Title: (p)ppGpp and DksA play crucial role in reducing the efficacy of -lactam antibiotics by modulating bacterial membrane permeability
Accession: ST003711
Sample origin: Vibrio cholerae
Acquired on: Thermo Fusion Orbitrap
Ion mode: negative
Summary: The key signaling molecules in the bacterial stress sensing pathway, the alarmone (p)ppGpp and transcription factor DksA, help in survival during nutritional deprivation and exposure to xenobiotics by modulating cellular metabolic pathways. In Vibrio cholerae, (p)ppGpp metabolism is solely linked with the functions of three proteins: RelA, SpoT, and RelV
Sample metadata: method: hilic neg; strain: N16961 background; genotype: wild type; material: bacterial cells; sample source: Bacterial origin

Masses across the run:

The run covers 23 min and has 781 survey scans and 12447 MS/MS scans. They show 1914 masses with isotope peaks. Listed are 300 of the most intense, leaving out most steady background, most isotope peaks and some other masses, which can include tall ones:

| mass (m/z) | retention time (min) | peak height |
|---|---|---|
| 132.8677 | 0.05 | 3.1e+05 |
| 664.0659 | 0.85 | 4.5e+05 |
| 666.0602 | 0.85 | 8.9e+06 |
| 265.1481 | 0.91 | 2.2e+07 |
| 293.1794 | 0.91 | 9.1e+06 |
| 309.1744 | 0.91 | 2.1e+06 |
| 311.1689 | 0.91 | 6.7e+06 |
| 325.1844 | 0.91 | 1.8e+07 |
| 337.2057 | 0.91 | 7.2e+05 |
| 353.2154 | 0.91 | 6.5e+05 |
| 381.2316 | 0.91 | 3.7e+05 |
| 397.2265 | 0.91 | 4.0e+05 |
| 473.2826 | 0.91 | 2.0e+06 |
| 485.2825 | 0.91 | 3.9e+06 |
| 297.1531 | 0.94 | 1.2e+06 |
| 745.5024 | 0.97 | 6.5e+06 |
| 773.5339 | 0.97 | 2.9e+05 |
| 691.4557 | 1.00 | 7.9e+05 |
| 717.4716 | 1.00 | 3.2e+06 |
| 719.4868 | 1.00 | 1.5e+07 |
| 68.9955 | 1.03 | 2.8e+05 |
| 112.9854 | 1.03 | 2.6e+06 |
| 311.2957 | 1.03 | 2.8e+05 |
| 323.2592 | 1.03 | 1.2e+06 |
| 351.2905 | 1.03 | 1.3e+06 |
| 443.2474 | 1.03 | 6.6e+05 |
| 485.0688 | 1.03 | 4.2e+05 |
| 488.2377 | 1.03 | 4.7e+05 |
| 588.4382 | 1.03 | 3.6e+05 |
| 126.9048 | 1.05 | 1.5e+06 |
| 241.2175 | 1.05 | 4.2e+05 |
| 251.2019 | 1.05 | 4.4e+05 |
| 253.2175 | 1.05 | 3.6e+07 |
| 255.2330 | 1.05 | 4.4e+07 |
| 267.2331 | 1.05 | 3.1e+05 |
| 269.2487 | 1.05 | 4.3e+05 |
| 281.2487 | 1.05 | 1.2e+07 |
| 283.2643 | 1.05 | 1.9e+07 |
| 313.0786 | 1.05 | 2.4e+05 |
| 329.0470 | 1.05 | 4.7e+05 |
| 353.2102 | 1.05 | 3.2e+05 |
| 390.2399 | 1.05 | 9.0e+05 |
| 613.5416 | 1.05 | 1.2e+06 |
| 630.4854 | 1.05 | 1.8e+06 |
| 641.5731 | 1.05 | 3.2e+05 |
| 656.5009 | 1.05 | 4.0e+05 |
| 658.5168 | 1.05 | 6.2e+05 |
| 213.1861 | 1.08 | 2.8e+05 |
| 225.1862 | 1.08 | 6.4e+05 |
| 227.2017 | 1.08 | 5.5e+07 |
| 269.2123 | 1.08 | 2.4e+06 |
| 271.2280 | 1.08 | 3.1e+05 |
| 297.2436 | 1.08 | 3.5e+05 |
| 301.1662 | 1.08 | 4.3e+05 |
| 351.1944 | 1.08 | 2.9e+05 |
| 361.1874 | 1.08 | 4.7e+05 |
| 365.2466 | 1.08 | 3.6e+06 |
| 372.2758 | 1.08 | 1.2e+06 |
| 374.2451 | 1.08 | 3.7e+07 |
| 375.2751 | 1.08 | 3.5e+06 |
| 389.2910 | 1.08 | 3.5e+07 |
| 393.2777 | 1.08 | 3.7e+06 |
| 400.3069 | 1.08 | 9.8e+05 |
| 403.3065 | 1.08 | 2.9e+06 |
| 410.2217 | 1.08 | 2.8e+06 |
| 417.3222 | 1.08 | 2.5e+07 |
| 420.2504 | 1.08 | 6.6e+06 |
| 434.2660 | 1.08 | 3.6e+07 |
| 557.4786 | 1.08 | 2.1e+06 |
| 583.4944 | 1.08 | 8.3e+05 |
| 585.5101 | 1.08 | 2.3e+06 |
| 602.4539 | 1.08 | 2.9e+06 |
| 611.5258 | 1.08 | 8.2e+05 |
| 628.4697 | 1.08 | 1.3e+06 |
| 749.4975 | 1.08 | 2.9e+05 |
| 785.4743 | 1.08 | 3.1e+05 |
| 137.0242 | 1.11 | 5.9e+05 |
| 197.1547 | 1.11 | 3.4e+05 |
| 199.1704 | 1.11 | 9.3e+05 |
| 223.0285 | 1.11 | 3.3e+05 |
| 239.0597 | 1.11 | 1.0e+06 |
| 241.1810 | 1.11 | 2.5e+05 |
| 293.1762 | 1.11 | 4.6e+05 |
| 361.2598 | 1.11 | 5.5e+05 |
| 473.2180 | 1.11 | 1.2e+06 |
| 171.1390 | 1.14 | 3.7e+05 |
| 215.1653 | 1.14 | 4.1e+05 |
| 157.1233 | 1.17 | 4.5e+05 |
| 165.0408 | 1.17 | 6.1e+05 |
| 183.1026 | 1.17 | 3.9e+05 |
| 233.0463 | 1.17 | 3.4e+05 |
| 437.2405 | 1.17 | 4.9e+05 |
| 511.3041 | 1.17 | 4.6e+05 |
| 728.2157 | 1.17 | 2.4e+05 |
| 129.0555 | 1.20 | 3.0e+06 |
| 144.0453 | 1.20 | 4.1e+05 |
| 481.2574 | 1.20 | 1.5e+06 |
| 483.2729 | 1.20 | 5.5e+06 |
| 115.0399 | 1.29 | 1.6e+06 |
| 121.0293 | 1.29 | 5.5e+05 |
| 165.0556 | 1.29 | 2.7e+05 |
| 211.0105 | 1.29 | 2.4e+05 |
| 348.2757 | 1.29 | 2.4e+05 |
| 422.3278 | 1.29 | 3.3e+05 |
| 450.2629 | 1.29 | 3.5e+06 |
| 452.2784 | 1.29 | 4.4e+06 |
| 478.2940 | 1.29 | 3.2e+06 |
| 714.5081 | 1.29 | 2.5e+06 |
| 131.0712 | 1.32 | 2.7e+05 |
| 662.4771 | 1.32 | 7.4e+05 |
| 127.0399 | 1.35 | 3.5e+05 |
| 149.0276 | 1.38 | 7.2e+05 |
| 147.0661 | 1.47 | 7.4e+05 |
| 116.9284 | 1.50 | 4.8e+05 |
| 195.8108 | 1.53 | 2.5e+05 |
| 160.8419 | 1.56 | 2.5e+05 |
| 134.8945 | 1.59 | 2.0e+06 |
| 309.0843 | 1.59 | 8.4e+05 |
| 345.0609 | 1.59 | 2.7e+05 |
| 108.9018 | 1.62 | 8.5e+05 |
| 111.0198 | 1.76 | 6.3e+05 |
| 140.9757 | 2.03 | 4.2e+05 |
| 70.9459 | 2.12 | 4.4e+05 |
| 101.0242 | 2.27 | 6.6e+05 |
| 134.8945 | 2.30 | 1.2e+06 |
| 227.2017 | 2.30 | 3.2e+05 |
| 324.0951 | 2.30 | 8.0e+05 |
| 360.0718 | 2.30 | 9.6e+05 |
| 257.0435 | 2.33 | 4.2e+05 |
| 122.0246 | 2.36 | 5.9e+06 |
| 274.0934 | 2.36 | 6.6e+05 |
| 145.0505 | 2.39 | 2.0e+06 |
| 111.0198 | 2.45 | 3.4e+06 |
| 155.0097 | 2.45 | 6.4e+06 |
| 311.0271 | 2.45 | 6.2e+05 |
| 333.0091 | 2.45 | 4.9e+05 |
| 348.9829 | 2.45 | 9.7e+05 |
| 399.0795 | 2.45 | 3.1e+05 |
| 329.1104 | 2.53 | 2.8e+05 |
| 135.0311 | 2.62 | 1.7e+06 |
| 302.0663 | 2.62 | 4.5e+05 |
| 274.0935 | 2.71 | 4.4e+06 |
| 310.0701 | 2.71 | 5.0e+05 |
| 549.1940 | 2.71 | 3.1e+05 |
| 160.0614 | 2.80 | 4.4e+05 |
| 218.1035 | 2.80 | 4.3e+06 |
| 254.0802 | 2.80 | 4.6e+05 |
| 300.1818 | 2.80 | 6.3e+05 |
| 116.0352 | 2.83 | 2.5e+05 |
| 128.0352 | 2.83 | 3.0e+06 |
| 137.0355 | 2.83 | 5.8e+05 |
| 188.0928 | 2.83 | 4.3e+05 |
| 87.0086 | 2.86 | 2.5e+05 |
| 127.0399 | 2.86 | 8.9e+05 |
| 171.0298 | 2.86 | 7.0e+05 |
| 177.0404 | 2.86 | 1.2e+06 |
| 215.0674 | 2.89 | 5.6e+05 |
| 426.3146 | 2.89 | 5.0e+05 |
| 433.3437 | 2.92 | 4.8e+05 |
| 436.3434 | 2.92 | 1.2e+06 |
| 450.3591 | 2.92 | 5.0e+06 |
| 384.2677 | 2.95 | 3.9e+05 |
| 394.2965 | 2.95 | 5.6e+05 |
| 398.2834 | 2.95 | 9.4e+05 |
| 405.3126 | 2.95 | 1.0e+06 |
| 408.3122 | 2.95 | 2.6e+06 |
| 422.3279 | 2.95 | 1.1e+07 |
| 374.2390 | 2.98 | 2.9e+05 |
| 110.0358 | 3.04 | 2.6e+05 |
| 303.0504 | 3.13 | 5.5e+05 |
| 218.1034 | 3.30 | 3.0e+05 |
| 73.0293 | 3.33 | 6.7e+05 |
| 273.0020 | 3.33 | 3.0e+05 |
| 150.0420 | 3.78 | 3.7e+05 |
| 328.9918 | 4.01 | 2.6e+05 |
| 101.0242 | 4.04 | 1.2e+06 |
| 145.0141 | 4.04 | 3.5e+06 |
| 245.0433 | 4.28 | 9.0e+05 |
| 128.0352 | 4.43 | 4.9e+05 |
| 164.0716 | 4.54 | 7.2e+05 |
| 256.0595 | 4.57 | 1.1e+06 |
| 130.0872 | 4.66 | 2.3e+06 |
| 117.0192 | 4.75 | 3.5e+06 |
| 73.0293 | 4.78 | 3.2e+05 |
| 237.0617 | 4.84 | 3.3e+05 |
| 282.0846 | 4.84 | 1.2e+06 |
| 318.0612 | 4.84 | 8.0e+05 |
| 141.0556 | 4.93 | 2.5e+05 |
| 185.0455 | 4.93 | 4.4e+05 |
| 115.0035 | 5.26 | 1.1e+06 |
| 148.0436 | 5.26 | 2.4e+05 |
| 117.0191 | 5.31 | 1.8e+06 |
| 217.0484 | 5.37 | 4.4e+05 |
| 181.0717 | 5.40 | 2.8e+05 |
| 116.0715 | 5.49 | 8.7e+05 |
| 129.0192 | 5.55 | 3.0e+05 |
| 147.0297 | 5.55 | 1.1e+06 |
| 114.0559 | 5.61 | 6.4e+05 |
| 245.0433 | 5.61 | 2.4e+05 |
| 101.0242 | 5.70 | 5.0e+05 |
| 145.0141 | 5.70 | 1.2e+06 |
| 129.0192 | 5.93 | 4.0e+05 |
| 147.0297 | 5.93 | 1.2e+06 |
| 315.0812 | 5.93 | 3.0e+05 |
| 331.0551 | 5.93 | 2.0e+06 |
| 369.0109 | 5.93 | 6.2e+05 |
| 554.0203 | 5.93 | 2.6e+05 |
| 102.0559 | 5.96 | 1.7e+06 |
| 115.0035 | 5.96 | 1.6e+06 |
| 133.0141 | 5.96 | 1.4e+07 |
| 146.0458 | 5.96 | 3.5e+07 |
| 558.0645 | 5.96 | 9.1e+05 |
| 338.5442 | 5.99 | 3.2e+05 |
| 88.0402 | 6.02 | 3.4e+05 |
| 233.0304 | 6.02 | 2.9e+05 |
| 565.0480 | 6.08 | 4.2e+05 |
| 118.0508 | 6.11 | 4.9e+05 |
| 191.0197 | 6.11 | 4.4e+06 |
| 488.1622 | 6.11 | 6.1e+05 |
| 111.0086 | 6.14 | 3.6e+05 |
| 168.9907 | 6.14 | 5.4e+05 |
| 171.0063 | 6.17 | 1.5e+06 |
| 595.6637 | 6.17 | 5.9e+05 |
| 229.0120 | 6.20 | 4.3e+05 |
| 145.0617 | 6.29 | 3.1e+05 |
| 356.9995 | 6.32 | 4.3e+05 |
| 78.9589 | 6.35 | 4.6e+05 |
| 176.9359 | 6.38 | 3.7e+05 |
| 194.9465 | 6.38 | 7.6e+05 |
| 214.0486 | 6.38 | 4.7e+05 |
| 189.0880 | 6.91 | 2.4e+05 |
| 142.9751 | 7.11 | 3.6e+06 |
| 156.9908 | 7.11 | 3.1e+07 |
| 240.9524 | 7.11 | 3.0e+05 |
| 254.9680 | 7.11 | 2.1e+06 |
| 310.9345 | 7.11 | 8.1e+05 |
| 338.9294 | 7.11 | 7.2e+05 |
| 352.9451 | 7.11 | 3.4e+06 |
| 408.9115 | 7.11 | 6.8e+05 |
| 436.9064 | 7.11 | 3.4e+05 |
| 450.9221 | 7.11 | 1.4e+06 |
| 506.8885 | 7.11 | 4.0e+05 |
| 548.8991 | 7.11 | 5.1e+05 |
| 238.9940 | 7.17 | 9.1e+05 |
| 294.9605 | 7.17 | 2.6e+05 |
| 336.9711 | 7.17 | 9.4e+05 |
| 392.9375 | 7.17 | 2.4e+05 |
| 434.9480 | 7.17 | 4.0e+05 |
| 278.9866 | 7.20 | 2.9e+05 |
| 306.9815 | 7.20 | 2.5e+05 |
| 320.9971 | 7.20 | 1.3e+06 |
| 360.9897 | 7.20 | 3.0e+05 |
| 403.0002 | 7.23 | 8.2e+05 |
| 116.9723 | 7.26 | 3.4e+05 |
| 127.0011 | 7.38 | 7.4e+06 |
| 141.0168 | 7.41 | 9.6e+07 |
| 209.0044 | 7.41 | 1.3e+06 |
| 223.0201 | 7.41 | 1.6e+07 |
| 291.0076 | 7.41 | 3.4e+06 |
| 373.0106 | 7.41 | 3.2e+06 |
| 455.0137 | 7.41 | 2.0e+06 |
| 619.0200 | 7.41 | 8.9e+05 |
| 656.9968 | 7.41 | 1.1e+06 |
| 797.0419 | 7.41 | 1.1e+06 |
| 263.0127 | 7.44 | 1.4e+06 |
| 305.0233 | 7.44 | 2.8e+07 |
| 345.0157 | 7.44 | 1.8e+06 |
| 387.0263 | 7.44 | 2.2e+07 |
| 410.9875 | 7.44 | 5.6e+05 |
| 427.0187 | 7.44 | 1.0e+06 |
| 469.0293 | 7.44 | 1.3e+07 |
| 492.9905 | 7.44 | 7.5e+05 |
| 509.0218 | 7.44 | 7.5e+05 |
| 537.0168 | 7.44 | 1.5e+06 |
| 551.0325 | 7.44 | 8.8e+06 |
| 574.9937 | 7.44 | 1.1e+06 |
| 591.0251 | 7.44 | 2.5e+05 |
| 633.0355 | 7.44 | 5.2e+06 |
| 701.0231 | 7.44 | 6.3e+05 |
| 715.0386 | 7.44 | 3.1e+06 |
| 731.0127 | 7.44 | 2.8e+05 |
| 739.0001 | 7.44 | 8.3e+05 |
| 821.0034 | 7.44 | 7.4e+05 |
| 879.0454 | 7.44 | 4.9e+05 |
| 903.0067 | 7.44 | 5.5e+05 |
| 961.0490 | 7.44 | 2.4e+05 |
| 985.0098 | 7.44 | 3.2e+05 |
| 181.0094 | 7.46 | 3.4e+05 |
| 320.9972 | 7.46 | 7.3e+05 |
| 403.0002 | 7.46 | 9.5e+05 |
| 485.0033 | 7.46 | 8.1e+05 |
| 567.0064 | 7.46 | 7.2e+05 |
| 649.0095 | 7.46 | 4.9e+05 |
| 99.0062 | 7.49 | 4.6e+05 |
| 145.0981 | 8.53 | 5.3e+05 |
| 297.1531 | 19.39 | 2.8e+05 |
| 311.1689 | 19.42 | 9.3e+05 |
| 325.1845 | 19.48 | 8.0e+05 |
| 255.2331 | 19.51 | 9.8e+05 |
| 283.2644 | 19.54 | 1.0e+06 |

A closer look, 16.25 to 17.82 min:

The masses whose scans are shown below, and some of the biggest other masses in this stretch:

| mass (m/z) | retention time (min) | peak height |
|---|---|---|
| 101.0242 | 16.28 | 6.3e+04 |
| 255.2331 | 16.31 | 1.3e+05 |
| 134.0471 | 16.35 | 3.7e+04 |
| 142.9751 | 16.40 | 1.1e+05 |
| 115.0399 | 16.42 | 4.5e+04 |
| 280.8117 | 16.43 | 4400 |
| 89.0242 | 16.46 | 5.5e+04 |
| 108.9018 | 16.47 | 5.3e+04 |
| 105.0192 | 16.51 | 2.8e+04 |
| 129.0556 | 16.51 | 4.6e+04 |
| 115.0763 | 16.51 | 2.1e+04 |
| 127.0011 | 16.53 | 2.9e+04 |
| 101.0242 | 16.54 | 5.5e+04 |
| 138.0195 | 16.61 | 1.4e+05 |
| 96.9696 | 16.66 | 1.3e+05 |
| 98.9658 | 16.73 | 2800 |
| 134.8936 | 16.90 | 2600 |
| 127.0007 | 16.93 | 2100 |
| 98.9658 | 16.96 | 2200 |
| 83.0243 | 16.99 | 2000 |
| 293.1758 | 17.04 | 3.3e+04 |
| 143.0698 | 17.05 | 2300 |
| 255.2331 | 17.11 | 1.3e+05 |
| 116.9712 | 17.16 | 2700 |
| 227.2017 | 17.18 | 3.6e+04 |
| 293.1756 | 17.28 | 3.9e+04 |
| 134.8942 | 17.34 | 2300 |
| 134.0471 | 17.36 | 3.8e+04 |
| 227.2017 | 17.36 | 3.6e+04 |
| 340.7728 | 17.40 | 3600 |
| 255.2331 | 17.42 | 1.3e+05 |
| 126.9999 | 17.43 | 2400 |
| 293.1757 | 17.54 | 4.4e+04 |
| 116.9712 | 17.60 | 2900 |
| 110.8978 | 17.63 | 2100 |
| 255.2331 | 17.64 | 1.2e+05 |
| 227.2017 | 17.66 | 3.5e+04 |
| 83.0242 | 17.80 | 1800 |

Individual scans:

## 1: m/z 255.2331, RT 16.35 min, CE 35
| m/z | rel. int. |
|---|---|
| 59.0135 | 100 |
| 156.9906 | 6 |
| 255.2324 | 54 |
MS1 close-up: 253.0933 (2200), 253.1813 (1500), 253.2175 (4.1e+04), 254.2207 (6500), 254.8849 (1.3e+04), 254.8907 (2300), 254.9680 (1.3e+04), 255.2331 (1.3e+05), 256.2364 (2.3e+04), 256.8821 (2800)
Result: Composition C16H31O2-; not identified further. A better scan would help confirm this. Estimated probability 0.98.
Structure candidates for C16H32O2 [M-H]-, most likely first: Tetradecyl acetate, CCCCCCCCCCCCCCOC(C)=O 22%; tetradecan-2-yl acetate, CCCCCCCCCCCCC(C)OC(C)=O 3%; something else 75%

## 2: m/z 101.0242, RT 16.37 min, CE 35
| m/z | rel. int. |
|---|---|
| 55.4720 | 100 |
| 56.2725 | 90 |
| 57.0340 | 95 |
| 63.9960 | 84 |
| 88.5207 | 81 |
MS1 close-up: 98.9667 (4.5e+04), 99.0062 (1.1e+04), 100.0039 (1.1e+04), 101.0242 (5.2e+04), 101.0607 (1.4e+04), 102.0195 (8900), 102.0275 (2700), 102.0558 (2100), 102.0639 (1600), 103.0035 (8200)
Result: Precursor loses CO2 to 57.0340. Composition C4H5O3-; not identified further. A better scan would help confirm this.

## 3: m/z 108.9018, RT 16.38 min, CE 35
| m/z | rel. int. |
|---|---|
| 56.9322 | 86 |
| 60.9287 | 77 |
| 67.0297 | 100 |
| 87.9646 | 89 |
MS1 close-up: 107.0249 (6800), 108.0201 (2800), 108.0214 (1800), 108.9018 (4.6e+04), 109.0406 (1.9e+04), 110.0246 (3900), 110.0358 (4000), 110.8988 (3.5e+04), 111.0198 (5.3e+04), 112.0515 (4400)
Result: Reads as inorganic or metal-containing ion. Estimated probability 0.65.

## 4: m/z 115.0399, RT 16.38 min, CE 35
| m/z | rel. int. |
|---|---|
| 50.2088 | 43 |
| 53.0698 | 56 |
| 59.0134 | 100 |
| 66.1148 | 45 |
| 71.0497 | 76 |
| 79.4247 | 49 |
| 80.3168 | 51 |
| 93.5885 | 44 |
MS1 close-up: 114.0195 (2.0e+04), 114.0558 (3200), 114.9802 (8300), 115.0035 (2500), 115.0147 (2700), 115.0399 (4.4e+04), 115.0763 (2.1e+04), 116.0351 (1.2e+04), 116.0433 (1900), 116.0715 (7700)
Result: Precursor loses CO2 to 71.0497. Assigned product ions: 71.0497 C4H7O-, 59.0134 C2H3O2-. Best ion formula, uncertain: C5H7O3-. Some main peaks are unassigned, so the spectrum may be mixed.

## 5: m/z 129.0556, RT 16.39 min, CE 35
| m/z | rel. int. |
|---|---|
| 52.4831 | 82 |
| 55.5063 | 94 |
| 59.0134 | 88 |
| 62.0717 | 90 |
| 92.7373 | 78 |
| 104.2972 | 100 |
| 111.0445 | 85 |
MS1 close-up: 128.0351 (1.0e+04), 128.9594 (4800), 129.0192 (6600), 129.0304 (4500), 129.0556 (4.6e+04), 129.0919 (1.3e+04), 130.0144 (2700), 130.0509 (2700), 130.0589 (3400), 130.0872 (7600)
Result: Precursor loses H2O to 111.0445. Fragment formulas: 111.0445 C6H7O2-, 59.0134 C2H3O2-. Best ion formula, uncertain: C6H9O3-. Some main peaks are unassigned, so the spectrum may be mixed.

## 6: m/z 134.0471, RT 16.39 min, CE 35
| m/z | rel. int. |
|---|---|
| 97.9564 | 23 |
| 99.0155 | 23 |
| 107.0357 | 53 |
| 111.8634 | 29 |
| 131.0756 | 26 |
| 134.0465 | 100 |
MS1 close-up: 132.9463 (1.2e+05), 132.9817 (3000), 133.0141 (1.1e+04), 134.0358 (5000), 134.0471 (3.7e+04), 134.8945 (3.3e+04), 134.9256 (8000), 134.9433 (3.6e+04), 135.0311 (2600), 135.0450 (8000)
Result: Precursor loses HCN to 107.0357. Best ion formula, uncertain: C5H4N5-.

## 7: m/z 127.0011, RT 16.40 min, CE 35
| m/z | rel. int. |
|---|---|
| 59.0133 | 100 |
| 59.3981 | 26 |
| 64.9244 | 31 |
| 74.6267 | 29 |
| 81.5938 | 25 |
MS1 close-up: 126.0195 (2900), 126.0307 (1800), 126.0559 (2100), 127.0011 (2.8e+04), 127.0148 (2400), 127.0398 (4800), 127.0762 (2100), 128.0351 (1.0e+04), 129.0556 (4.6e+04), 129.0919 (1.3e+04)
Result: Best ion formula, uncertain: C3H4NaO4-. This ion alone may not settle the call. Some main peaks are unassigned, so the spectrum may be mixed.

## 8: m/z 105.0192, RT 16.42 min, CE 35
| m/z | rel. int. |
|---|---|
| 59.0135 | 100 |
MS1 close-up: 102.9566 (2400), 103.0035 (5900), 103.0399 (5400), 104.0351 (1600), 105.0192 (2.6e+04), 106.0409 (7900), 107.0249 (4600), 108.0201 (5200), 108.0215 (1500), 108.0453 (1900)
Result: Precursor loses CH2O2 to 59.0135. Composition C3H5O4-; not identified further. A better scan would help confirm this. Estimated probability 0.98.

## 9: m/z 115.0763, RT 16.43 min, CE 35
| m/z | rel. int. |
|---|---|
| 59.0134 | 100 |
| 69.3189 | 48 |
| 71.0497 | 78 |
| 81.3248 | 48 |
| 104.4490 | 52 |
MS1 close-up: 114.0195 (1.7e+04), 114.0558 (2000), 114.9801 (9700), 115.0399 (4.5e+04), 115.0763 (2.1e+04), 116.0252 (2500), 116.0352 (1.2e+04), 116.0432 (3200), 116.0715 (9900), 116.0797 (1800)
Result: Precursor loses C4H8 to 59.0134. Ion C6H11O2-, likely [M-H]- of C6H12O2; structure open. Estimated probability 0.79. The spectrum may be mixed.
Structure candidates for C6H12O2 [M-H]-, most likely first: Butyl acetate, CCCCOC(C)=O 15%; hexanoate, CCCCCC(=O)O 11%; 3-hydroxyhexan-2-one, CCCC(O)C(C)=O 7%; Isobutyl acetate, CC(=O)OCC(C)C 6%; CCC(C)CC(=O)O 5%; something else 56%

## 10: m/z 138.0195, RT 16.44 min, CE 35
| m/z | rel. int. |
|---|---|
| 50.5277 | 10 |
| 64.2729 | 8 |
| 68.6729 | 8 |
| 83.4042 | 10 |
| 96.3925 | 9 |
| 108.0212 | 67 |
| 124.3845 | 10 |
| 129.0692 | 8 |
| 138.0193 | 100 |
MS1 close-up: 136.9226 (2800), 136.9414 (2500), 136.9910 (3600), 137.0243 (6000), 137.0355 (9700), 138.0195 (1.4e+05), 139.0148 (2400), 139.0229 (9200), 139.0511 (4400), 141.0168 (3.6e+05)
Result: Composition C6H4NO3-; not identified further. A better scan would help confirm this.

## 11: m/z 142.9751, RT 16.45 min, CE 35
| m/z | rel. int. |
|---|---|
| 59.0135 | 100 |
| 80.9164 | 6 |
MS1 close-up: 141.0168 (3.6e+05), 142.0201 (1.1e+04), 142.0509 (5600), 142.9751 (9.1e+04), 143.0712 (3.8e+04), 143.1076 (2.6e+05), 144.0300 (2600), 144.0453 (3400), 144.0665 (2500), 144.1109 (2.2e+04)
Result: Best ion formula, uncertain: C2H4ClO5-. This ion alone may not settle the call. Estimated probability 0.69. The spectrum may be mixed.

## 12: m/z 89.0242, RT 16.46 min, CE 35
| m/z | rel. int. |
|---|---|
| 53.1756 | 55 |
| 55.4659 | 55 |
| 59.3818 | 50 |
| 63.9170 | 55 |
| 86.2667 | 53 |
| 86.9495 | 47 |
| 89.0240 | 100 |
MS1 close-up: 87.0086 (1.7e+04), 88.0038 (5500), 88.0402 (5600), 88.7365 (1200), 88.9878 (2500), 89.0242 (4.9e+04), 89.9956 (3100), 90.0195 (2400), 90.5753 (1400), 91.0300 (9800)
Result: Best ion formula, uncertain: C3H5O3-. A better scan would help confirm this. Some main peaks are unassigned, so the spectrum may be mixed.

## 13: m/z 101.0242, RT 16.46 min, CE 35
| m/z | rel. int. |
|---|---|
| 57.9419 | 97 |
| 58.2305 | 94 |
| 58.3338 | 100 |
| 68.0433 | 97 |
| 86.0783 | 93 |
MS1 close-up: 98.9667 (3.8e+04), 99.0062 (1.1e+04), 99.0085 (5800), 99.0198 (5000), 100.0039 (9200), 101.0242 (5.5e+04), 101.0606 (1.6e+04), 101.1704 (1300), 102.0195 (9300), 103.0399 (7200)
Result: Best ion formula, uncertain: C4H5O3-. A better scan would help confirm this. Some main peaks are unassigned, so the spectrum may be mixed.

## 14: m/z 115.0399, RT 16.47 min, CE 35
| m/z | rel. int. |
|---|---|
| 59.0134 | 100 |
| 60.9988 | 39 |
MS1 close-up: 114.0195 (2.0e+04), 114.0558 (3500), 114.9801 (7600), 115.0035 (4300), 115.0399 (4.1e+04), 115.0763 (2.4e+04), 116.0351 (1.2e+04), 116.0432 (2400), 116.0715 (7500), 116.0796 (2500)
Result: Ion C5H7O3-, likely [M-H]- of C5H8O3; structure open. A better scan would help confirm this. Estimated probability 0.83.
Structure candidates for C5H8O3 [M-H]-, most likely first: 5-oxopentanoate, O=CCCCC(=O)O 27%; Ethyl pyruvate, CCOC(=O)C(C)=O 13%; something else 60%

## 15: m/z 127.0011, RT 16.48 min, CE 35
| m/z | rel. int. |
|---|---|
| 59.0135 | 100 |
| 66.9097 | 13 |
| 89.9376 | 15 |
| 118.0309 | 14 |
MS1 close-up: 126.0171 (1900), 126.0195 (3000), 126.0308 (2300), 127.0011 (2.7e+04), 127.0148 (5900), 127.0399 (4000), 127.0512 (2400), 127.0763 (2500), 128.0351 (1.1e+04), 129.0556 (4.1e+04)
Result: Best ion formula, uncertain: C3H4NaO4-. This ion alone may not settle the call. Estimated probability 0.72.

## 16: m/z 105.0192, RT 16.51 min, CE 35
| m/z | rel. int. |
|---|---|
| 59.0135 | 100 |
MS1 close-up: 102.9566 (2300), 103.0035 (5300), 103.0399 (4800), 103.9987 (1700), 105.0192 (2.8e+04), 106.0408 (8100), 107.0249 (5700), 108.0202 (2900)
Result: Precursor loses CH2O2 to 59.0135. Composition C3H5O4-; not identified further. A better scan would help confirm this. Estimated probability 0.98.

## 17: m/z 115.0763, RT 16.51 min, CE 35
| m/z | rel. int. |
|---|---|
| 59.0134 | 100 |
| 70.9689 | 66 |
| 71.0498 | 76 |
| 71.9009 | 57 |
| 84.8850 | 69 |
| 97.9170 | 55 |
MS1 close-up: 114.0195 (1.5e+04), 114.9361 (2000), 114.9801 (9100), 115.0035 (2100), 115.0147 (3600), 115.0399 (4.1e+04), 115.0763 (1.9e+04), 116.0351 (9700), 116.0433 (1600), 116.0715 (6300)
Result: Precursor loses C4H8 to 59.0134. Ion C6H11O2-, likely [M-H]- of C6H12O2; structure open. Some main peaks are unassigned, so the spectrum may be mixed. The spectrum may be mixed.

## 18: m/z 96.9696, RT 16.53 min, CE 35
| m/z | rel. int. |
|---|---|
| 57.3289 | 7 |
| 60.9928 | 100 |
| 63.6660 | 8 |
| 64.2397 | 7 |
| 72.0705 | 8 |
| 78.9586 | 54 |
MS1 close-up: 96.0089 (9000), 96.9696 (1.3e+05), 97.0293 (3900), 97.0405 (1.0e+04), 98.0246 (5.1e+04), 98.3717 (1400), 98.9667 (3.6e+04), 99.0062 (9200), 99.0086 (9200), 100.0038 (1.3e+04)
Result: Precursor loses H2O to 78.9586, HCl to 60.9928. Composition CH2ClO3-; not identified further. A better scan would help confirm this. Estimated probability 0.93.

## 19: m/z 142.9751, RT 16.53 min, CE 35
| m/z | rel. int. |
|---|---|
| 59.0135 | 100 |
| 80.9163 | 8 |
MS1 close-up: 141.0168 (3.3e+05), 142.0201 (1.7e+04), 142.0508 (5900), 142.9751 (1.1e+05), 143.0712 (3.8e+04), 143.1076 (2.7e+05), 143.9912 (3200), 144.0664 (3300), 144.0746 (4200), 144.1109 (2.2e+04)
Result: Best ion formula, uncertain: C2H4ClO5-. This ion alone may not settle the call. Estimated probability 0.63. The spectrum may be mixed.

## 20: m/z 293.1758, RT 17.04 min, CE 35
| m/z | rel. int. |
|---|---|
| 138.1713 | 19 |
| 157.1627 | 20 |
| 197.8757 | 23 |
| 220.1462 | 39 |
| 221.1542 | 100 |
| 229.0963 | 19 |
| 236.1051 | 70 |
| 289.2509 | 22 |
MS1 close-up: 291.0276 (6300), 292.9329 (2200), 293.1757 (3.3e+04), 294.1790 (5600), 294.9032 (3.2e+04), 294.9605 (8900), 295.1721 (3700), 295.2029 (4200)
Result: Composition C17H25O4-; not identified further. Estimated probability 1.00.

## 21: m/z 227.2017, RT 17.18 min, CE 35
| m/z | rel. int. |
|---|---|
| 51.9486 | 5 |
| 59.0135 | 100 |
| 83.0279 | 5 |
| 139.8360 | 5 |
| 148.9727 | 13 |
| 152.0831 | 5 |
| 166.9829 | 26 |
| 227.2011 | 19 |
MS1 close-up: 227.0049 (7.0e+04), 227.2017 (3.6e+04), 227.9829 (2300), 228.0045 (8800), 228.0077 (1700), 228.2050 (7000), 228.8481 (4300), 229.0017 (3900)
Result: Ion C14H27O2-, likely [M-H]- of C14H28O2; structure open. Estimated probability 0.94. Class: Fatty Acyls.
Structure candidates for C14H28O2 [M-H]-, most likely first: Dodecyl acetate, CCCCCCCCCCCCOC(C)=O 11%; Myristic acid, CCCCCCCCCCCCCC(=O)O 10%; something else 79%

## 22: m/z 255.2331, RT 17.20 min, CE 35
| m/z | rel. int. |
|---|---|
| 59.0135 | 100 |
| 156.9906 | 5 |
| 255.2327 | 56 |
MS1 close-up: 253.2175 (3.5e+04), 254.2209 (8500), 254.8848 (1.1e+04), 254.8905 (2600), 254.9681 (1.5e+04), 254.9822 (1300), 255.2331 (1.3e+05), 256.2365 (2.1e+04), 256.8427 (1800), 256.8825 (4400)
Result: Ion C16H31O2-, likely [M-H]- of C16H32O2; structure open. Estimated probability 0.94. Class: Fatty Acyls.

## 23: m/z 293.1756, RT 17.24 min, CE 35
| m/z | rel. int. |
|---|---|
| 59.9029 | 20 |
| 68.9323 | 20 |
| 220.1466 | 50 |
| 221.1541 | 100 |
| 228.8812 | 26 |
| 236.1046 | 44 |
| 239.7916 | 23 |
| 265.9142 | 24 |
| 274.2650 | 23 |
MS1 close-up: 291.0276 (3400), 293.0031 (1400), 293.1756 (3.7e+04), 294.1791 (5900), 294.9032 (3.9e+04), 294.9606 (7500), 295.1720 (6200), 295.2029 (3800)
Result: Composition C17H25O4-; not identified further. Estimated probability 0.95.

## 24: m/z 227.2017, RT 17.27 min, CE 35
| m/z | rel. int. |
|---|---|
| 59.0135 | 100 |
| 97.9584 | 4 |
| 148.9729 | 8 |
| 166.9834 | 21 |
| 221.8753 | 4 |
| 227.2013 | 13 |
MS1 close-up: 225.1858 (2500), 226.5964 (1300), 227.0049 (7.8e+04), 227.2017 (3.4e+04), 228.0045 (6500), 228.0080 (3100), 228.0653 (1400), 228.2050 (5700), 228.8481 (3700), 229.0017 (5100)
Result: Ion C14H27O2-, likely [M-H]- of C14H28O2; structure open. Estimated probability 0.94. Class: Fatty Acyls.
Structure candidates for C14H28O2 [M-H]-, most likely first: Dodecyl acetate, CCCCCCCCCCCCOC(C)=O 11%; Myristic acid, CCCCCCCCCCCCCC(=O)O 10%; something else 79%

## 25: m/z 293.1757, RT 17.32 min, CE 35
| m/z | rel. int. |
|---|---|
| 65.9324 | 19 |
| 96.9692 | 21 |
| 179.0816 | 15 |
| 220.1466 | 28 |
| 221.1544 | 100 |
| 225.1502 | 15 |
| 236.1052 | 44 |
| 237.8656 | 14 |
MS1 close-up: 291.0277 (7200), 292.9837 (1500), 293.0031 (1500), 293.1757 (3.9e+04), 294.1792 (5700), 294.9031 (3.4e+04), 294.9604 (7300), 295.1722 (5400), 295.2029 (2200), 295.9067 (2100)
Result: Composition C17H25O4-; not identified further. Estimated probability 1.00.

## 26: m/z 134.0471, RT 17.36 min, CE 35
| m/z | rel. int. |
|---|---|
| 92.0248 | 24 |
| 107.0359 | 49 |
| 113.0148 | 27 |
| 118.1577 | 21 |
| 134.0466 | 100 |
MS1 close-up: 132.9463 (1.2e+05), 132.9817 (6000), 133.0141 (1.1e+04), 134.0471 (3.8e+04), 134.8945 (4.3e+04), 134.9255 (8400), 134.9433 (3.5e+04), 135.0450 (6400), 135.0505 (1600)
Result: Composition C5H4N5-; not identified further. Estimated probability 0.91.

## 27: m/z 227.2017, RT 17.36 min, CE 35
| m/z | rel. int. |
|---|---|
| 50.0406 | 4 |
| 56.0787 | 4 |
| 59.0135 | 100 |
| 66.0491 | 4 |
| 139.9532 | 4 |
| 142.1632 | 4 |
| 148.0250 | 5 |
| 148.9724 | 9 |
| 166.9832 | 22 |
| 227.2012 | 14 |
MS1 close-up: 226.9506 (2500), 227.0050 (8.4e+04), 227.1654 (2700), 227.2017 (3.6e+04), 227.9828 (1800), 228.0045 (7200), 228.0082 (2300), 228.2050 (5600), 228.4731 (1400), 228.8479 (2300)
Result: Ion C14H27O2-, likely [M-H]- of C14H28O2; structure open. Estimated probability 0.93. Class: Fatty Acyls.
Structure candidates for C14H28O2 [M-H]-, most likely first: Dodecyl acetate, CCCCCCCCCCCCOC(C)=O 11%; Myristic acid, CCCCCCCCCCCCCC(=O)O 10%; something else 79%

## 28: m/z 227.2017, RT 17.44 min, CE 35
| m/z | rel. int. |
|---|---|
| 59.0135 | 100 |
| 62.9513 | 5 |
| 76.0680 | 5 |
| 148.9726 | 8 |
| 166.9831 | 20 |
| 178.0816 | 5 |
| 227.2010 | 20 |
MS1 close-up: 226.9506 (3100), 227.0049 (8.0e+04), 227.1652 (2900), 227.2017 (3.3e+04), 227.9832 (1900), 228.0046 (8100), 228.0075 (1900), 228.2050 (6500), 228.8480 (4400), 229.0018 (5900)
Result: Ion C14H27O2-, likely [M-H]- of C14H28O2; structure open. Estimated probability 0.94. Class: Fatty Acyls.
Structure candidates for C14H28O2 [M-H]-, most likely first: Dodecyl acetate, CCCCCCCCCCCCOC(C)=O 11%; Myristic acid, CCCCCCCCCCCCCC(=O)O 10%; something else 79%

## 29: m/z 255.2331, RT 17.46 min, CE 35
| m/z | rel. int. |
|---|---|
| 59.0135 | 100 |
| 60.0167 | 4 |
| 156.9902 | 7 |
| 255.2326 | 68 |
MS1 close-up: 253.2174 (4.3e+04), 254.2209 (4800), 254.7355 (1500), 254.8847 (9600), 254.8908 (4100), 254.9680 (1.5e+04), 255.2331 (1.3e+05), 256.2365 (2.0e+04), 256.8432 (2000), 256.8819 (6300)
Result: Ion C16H31O2-, likely [M-H]- of C16H32O2; structure open. Estimated probability 0.94. Class: Fatty Acyls.

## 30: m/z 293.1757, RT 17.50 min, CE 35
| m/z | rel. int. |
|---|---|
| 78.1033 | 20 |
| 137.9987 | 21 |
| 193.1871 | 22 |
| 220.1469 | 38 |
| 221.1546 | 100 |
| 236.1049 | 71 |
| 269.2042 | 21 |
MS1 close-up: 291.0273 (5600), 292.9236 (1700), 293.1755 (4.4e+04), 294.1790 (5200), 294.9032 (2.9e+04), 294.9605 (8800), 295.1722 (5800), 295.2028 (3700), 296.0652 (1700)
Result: Composition C17H25O4-; not identified further. Estimated probability 1.00.

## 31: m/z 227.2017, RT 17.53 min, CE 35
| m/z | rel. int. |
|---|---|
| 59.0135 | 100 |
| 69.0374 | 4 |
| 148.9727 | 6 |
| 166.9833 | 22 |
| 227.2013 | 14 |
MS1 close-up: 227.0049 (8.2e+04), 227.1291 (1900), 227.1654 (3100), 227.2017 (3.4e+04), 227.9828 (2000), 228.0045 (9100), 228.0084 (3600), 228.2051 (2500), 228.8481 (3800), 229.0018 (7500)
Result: Ion C14H27O2-, likely [M-H]- of C14H28O2; structure open. Estimated probability 0.94. Class: Fatty Acyls.
Structure candidates for C14H28O2 [M-H]-, most likely first: Dodecyl acetate, CCCCCCCCCCCCOC(C)=O 11%; Myristic acid, CCCCCCCCCCCCCC(=O)O 10%; something else 79%

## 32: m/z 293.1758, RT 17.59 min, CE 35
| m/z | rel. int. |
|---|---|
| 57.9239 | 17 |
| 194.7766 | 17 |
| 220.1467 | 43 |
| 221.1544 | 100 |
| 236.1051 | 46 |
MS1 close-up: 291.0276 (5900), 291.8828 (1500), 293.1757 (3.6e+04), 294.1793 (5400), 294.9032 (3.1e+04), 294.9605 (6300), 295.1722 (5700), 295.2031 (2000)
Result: Composition C17H25O4-; not identified further. Estimated probability 0.99. Class: Prenol lipids.

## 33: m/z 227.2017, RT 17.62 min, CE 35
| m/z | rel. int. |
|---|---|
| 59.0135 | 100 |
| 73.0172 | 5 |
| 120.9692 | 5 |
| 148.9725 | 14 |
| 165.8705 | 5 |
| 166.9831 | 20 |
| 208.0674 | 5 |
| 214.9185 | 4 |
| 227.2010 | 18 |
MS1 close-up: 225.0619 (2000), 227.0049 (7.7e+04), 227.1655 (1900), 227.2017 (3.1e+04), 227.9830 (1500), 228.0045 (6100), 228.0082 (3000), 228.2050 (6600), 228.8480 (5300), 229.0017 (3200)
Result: Ion C14H27O2-, likely [M-H]- of C14H28O2; structure open. Estimated probability 0.93. Class: Fatty Acyls.
Structure candidates for C14H28O2 [M-H]-, most likely first: Dodecyl acetate, CCCCCCCCCCCCOC(C)=O 11%; Myristic acid, CCCCCCCCCCCCCC(=O)O 10%; something else 79%

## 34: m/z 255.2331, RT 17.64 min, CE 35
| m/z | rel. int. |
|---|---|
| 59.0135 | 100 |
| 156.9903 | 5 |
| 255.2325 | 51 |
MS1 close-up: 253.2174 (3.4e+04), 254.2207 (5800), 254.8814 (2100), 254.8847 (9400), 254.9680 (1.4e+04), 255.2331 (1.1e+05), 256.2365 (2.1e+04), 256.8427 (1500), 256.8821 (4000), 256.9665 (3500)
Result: Ion C16H31O2-, likely [M-H]- of C16H32O2; structure open. Estimated probability 0.95.
Structure candidates for C16H32O2 [M-H]-, most likely first: Tetradecyl acetate, CCCCCCCCCCCCCCOC(C)=O 15%; something else 85%

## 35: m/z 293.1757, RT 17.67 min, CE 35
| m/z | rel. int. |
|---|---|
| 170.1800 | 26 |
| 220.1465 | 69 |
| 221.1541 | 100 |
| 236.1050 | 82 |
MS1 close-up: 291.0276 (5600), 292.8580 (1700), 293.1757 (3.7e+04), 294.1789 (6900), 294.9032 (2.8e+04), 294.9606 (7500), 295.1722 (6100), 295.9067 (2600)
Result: Composition C17H25O4-; not identified further. Estimated probability 1.00.

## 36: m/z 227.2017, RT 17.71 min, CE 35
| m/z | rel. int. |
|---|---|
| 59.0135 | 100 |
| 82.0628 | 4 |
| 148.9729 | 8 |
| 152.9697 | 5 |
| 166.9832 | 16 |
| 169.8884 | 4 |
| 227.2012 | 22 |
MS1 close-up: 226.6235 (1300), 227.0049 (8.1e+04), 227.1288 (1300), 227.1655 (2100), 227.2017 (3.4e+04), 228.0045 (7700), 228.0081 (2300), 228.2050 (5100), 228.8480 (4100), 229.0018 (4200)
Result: Ion C14H27O2-, likely [M-H]- of C14H28O2; structure open. Estimated probability 0.94. Class: Fatty Acyls.
Structure candidates for C14H28O2 [M-H]-, most likely first: Dodecyl acetate, CCCCCCCCCCCCOC(C)=O 11%; Myristic acid, CCCCCCCCCCCCCC(=O)O 10%; something else 79%

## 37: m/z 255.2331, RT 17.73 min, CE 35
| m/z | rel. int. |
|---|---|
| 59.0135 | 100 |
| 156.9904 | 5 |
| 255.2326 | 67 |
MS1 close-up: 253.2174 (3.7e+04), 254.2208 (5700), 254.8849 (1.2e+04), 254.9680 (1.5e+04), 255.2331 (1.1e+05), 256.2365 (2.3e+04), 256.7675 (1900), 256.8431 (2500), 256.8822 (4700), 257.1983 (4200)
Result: Ion C16H31O2-, likely [M-H]- of C16H32O2; structure open. Estimated probability 0.93.
Structure candidates for C16H32O2 [M-H]-, most likely first: Tetradecyl acetate, CCCCCCCCCCCCCCOC(C)=O 15%; tetradecan-2-yl acetate, CCCCCCCCCCCCC(C)OC(C)=O 3%; something else 82%

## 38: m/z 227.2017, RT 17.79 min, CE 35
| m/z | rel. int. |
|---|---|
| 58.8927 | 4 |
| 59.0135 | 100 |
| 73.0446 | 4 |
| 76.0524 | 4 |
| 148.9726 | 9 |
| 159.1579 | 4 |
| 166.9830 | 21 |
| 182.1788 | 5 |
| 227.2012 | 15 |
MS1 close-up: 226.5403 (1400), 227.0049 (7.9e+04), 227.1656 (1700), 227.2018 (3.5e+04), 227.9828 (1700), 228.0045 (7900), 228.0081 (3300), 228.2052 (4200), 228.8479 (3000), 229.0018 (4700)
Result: Ion C14H27O2-, likely [M-H]- of C14H28O2; structure open. Estimated probability 0.93. Class: Fatty Acyls.
Structure candidates for C14H28O2 [M-H]-, most likely first: Dodecyl acetate, CCCCCCCCCCCCOC(C)=O 11%; Myristic acid, CCCCCCCCCCCCCC(=O)O 10%; something else 79%

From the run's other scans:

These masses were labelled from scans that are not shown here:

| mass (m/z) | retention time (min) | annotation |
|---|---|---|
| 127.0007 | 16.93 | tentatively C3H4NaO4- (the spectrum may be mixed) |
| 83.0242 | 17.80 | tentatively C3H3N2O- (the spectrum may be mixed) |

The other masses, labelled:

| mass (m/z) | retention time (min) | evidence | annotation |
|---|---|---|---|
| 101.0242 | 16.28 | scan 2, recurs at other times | probably C4H5O3- (perhaps background, or a peak's tail) |
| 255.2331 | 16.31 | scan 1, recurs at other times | probably C16H31O2- (perhaps background, or a peak's tail) |
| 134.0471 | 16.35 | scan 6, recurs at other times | tentatively C5H4N5- (perhaps background, or a peak's tail) |
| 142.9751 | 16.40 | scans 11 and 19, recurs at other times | tentatively C2H4ClO5- (the spectrum may be mixed) (perhaps background, or a peak's tail) |
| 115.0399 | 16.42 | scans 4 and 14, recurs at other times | probably C5H8O3 [M-H]- (perhaps background, or a peak's tail) |
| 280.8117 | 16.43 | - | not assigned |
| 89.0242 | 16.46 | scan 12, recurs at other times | tentatively C3H5O3- (the spectrum may be mixed) (perhaps background, or a peak's tail) |
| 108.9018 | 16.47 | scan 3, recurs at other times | probably an inorganic or metal-containing ion (perhaps background, or a peak's tail) |
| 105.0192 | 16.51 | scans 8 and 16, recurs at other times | probably C3H5O4- (perhaps background, or a peak's tail) |
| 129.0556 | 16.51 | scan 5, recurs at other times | tentatively C6H9O3- (the spectrum may be mixed) (perhaps background, or a peak's tail) |
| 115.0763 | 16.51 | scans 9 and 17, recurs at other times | probably C6H12O2 [M-H]- (the spectrum may be mixed) (perhaps background, or a peak's tail) |
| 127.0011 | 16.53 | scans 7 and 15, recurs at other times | tentatively C3H4NaO4- (the spectrum may be mixed) (perhaps background, or a peak's tail) |
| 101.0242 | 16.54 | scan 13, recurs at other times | tentatively C4H5O3- (the spectrum may be mixed) (perhaps background, or a peak's tail) |
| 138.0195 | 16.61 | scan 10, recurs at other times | probably C6H4NO3- (perhaps background, or a peak's tail) |
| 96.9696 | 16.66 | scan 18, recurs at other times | probably CH2ClO3- (perhaps background, or a peak's tail) |
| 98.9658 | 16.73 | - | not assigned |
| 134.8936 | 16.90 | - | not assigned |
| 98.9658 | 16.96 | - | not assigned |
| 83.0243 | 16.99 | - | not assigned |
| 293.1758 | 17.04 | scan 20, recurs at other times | C17H25O4- (perhaps background, or a peak's tail) |
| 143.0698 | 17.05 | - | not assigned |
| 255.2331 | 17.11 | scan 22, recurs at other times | probably C16H32O2 [M-H]- (perhaps background, or a peak's tail) |
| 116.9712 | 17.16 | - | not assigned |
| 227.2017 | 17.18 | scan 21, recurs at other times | probably C14H28O2 [M-H]- (perhaps background, or a peak's tail) |
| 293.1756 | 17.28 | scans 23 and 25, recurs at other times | C17H25O4- (perhaps background, or a peak's tail) |
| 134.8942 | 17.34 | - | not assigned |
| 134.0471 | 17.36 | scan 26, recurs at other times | C5H4N5- (perhaps background, or a peak's tail) |
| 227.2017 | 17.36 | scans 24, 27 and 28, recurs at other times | probably C14H28O2 [M-H]- (perhaps background, or a peak's tail) |
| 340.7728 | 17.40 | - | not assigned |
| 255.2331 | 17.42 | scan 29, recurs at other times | probably C16H32O2 [M-H]- (perhaps background, or a peak's tail) |
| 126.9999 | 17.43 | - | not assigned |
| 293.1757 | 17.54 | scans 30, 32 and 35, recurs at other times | C17H25O4- (perhaps background, or a peak's tail) |
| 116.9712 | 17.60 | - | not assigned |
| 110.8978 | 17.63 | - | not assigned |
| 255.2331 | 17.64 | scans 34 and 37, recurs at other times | probably C16H32O2 [M-H]- (perhaps background, or a peak's tail) |
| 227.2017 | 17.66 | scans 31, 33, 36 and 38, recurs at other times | probably C14H28O2 [M-H]- (perhaps background, or a peak's tail) |